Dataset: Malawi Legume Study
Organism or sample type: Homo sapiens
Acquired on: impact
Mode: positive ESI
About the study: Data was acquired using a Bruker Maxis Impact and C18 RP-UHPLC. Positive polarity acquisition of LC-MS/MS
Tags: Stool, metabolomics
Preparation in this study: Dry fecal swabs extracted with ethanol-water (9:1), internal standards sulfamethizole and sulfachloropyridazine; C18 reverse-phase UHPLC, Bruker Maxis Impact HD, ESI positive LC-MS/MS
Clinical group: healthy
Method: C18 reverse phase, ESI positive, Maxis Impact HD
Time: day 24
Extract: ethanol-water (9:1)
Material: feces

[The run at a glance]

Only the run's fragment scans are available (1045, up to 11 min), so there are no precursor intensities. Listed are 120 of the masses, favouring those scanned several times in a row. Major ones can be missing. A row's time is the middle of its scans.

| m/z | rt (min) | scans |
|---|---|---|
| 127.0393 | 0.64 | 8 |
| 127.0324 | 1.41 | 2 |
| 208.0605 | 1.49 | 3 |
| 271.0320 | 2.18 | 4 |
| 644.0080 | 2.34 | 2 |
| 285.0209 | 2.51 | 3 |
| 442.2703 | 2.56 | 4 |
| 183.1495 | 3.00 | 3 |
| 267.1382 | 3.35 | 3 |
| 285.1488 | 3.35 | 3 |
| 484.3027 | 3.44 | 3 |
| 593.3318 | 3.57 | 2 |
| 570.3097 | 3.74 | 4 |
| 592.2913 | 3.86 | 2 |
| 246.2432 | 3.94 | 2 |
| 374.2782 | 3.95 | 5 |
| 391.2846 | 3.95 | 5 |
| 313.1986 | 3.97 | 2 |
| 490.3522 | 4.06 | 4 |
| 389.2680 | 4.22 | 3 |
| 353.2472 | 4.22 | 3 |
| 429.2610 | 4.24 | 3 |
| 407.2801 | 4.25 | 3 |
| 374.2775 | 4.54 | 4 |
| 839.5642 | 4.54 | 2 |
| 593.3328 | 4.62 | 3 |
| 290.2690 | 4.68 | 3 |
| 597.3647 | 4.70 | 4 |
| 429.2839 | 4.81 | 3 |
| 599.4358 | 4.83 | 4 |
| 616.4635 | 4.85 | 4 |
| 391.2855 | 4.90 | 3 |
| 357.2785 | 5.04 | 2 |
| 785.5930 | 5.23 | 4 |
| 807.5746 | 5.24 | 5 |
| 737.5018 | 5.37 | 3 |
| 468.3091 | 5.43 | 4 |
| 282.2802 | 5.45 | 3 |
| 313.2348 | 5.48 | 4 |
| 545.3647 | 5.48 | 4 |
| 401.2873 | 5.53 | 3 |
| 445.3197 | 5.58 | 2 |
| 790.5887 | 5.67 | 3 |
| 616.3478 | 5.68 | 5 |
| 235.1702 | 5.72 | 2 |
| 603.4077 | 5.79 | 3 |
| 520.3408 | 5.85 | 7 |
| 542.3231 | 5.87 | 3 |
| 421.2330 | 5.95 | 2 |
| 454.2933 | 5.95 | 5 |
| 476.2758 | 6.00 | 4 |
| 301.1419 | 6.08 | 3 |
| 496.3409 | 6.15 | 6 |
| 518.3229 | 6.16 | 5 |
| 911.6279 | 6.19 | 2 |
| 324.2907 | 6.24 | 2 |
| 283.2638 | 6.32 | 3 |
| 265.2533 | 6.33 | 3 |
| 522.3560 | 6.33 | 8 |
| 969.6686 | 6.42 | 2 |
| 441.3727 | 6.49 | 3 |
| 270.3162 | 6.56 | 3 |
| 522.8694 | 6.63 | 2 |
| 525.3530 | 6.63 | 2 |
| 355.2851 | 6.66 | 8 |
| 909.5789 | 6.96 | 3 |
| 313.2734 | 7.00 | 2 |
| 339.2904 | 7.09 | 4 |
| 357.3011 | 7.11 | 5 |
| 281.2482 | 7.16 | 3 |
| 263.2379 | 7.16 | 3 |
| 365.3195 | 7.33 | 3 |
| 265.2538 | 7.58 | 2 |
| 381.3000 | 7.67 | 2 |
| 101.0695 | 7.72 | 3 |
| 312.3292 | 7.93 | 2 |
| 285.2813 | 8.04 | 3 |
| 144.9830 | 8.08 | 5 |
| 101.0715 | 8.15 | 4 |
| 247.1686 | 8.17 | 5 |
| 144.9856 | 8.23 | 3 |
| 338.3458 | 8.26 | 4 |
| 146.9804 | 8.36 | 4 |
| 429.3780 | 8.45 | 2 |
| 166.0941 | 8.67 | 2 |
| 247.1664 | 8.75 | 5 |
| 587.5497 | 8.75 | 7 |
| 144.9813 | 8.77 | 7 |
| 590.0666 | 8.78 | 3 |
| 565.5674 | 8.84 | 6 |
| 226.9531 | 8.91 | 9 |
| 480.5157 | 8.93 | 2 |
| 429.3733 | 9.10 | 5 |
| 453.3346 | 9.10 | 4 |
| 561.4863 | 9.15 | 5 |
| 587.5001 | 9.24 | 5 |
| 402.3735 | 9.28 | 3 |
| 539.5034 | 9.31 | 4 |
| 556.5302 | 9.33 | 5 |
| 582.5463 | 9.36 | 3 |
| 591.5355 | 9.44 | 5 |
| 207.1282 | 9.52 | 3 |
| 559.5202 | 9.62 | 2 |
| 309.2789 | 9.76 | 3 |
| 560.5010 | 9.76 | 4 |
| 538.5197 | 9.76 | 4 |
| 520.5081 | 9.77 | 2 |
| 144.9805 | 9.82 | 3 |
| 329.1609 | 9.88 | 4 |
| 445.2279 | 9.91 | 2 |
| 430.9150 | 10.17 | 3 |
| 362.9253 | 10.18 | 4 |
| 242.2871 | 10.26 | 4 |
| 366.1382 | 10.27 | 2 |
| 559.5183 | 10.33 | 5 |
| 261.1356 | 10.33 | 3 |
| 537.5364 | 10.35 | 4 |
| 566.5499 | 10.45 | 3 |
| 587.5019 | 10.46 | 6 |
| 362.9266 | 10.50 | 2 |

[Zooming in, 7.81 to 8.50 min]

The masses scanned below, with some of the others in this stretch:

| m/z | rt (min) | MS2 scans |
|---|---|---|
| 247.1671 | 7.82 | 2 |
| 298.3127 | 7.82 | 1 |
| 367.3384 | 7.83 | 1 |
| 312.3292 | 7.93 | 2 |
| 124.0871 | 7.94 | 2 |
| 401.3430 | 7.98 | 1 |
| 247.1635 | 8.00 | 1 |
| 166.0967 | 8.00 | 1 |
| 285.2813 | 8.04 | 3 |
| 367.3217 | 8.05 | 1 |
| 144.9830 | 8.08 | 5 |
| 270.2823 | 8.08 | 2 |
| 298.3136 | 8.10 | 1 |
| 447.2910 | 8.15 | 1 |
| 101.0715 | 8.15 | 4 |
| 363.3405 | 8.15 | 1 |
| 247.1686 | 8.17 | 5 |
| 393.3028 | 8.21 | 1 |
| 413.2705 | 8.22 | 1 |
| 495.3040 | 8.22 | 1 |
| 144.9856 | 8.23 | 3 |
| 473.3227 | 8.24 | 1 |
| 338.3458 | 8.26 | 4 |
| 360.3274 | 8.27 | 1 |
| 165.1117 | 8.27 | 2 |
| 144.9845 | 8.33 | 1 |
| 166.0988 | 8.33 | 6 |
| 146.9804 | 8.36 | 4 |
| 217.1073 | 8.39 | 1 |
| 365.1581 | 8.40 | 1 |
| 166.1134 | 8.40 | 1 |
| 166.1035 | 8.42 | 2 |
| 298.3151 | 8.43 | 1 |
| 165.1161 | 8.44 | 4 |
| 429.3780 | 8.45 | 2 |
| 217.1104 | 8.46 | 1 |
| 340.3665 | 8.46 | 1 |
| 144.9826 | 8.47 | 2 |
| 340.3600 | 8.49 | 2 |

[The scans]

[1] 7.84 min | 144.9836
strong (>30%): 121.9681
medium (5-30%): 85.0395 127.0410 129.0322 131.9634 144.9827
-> Tentative composition C5H2N2NaS+. A better scan would help confirm this. Some main peaks are unassigned, so the spectrum may be mixed.

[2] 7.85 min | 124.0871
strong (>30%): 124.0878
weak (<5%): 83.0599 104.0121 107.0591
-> Ion formula C6H10N3+; adduct and structure open. A better scan would help confirm this.

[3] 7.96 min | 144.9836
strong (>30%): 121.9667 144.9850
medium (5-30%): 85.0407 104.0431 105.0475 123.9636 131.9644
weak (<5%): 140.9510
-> Ion formula C5H2N2NaS+; adduct and structure open. A better scan would help confirm this. Some main peaks are unassigned, so the spectrum may be mixed.

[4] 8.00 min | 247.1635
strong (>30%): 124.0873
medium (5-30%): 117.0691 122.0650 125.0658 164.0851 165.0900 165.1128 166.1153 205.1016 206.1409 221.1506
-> Tentative composition C11H23N2O4+. A better scan would help confirm this.
Peak formulas, by exact mass:
- m/z 117.0691 C9H9+
- m/z 165.1128 C7H17O4+
- m/z 221.1506 C9H21N2O4+

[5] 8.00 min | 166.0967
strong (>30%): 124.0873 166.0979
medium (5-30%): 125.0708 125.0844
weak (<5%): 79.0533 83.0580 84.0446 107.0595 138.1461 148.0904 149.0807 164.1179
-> Likely formula C8H11N3O ([M+H]+, ion C8H12N3O+).
Structure candidates for C8H11N3O [M+H]+, most likely first:
- N-(2,5-dimethylpyrimidin-4-yl)acetamide, CC(=O)Nc1nc(C)ncc1C (in silico): 9%
- CC(=O)Nc1cnc(C)nc1C (in silico): 4%
- CC(=O)Nc1nc(C)cnc1C (in silico): 4%
- none of these: 83%
Peak formulas, by exact mass:
- m/z 79.0533 C6H7+
- m/z 84.0446 C4H6NO+
- m/z 107.0595 C6H7N2+
- m/z 124.0873 C6H10N3+
- m/z 125.0708 C6H9N2O+
- m/z 166.0979 precursor

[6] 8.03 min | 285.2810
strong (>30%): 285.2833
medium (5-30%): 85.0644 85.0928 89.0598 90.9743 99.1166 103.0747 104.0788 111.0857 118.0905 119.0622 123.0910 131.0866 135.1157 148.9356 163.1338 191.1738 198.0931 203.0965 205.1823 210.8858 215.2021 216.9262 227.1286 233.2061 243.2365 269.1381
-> Low-mass fragments fit 89.0598 C4H9O2+. Formula: undetermined. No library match.

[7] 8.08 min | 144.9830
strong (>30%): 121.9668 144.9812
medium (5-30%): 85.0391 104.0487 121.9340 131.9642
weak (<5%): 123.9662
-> Tentative composition C5H2N2NaS+. A better scan would help confirm this. Some main peaks are unassigned, so the spectrum may be mixed.

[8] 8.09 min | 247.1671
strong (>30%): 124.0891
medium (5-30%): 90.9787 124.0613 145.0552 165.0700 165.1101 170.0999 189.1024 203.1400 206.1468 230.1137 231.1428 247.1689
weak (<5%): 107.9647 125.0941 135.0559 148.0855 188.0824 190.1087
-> Ion formula C12H19N6+; adduct and structure open. A better scan would help confirm this. Some main peaks are unassigned, so the spectrum may be mixed.

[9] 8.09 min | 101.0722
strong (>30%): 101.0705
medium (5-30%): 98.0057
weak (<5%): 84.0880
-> Tentative composition C4H9N2O+.

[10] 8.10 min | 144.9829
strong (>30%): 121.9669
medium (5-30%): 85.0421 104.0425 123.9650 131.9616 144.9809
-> Reads as inorganic or metal-containing ion.

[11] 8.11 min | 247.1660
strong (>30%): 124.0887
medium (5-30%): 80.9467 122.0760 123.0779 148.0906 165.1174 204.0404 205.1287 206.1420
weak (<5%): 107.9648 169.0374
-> Ion formula C12H19N6+; adduct and structure open. A better scan would help confirm this. Some main peaks are unassigned, so the spectrum may be mixed.

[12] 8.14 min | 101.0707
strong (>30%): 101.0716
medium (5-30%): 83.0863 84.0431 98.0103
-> Ion formula C4H9N2O+; adduct and structure open. A better scan would help confirm this.

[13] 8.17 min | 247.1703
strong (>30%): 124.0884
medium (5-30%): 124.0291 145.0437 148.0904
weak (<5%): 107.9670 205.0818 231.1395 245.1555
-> Tentative composition C16H23O2+.
Peak formulas, by exact mass:
- m/z 231.1395 C15H19O2+

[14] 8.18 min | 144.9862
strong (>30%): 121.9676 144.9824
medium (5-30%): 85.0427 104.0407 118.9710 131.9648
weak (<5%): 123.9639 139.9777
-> Reads as inorganic or metal-containing ion. A better scan would help confirm this.

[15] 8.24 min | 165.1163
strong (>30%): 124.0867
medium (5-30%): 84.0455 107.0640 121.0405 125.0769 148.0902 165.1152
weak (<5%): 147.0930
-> Precursor loses NH3 to 148.0902. Formula: undetermined. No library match.

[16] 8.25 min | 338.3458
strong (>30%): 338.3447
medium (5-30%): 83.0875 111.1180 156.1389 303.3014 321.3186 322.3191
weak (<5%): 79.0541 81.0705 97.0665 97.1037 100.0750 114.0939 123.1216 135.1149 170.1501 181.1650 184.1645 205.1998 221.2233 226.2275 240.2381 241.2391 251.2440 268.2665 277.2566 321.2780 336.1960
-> Precursor loses NH3 to 321.3186. Low-mass fragments fit 111.1180 C8H15+, 81.0705 C6H9+, 79.0541 C6H7+. Formula: undetermined. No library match.

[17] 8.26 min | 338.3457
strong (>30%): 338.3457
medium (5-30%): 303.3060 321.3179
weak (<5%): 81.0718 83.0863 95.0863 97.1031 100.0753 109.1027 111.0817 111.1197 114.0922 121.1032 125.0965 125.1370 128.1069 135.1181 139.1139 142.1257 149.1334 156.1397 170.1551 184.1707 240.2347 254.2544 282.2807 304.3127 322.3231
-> Low-mass fragments fit 135.1181 C10H15+, 114.0922 C6H12NO+, 111.0817 C7H11O+, 95.0863 C7H11+, 83.0863 C6H11+. Formula: undetermined. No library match.

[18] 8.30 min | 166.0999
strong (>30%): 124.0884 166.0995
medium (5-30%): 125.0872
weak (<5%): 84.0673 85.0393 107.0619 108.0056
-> Precursor loses C2H2O to 124.0884. Formula: undetermined. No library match.

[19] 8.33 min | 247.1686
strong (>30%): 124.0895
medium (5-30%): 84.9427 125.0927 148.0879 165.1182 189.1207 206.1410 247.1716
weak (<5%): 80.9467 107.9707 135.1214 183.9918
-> Tentative composition C12H19N6+. A better scan would help confirm this. Some main peaks are unassigned, so the spectrum may be mixed.

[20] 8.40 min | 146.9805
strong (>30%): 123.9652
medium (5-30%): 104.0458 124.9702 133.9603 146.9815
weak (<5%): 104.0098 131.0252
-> Reads as inorganic or metal-containing ion.

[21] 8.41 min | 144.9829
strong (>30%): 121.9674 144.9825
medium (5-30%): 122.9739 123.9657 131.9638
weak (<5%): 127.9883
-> Reads as inorganic or metal-containing ion.

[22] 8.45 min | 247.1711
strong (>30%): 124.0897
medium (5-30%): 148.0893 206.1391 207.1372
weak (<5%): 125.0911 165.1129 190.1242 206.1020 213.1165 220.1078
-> Tentative composition C16H23O2+. A better scan would help confirm this.

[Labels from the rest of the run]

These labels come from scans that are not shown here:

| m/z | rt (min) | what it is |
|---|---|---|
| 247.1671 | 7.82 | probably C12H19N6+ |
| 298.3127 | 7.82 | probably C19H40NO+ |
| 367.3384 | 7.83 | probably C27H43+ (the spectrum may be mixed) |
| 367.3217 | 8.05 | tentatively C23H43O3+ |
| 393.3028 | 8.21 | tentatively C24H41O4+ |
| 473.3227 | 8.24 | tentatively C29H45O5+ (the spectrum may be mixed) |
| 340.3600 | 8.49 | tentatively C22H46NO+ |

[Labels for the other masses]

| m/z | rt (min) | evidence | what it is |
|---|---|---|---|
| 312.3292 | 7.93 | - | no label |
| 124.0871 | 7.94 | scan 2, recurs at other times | probably C6H10N3+ (perhaps background, or a peak's tail) |
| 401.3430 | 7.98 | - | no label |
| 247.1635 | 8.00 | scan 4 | tentatively C11H23N2O4+ |
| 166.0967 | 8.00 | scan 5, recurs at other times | probably C8H11N3O [M+H]+ (perhaps background, or a peak's tail) |
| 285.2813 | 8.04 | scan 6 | no label |
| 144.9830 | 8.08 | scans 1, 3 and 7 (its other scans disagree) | tentatively C5H2N2NaS+ (the spectrum may be mixed) |
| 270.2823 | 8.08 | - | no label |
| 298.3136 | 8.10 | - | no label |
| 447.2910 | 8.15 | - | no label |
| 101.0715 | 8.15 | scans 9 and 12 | tentatively C4H9N2O+ |
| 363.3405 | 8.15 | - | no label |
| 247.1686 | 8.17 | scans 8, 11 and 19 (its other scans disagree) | probably C12H19N6+ (the spectrum may be mixed) |
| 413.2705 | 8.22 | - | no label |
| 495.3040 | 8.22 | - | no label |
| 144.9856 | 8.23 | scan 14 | probably an inorganic or metal-containing ion |
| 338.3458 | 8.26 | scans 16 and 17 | no label |
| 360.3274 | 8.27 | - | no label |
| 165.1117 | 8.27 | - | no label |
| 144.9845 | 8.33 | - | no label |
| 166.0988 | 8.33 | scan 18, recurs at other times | no label (perhaps background, or a peak's tail) |
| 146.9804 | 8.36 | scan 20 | probably an inorganic or metal-containing ion |
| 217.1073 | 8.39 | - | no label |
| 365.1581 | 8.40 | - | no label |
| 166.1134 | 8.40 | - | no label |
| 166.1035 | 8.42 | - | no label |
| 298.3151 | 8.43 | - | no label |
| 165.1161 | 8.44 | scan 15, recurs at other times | no label (perhaps background, or a peak's tail) |
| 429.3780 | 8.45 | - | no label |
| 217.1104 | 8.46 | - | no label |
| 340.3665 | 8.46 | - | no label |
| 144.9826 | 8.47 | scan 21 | probably an inorganic or metal-containing ion |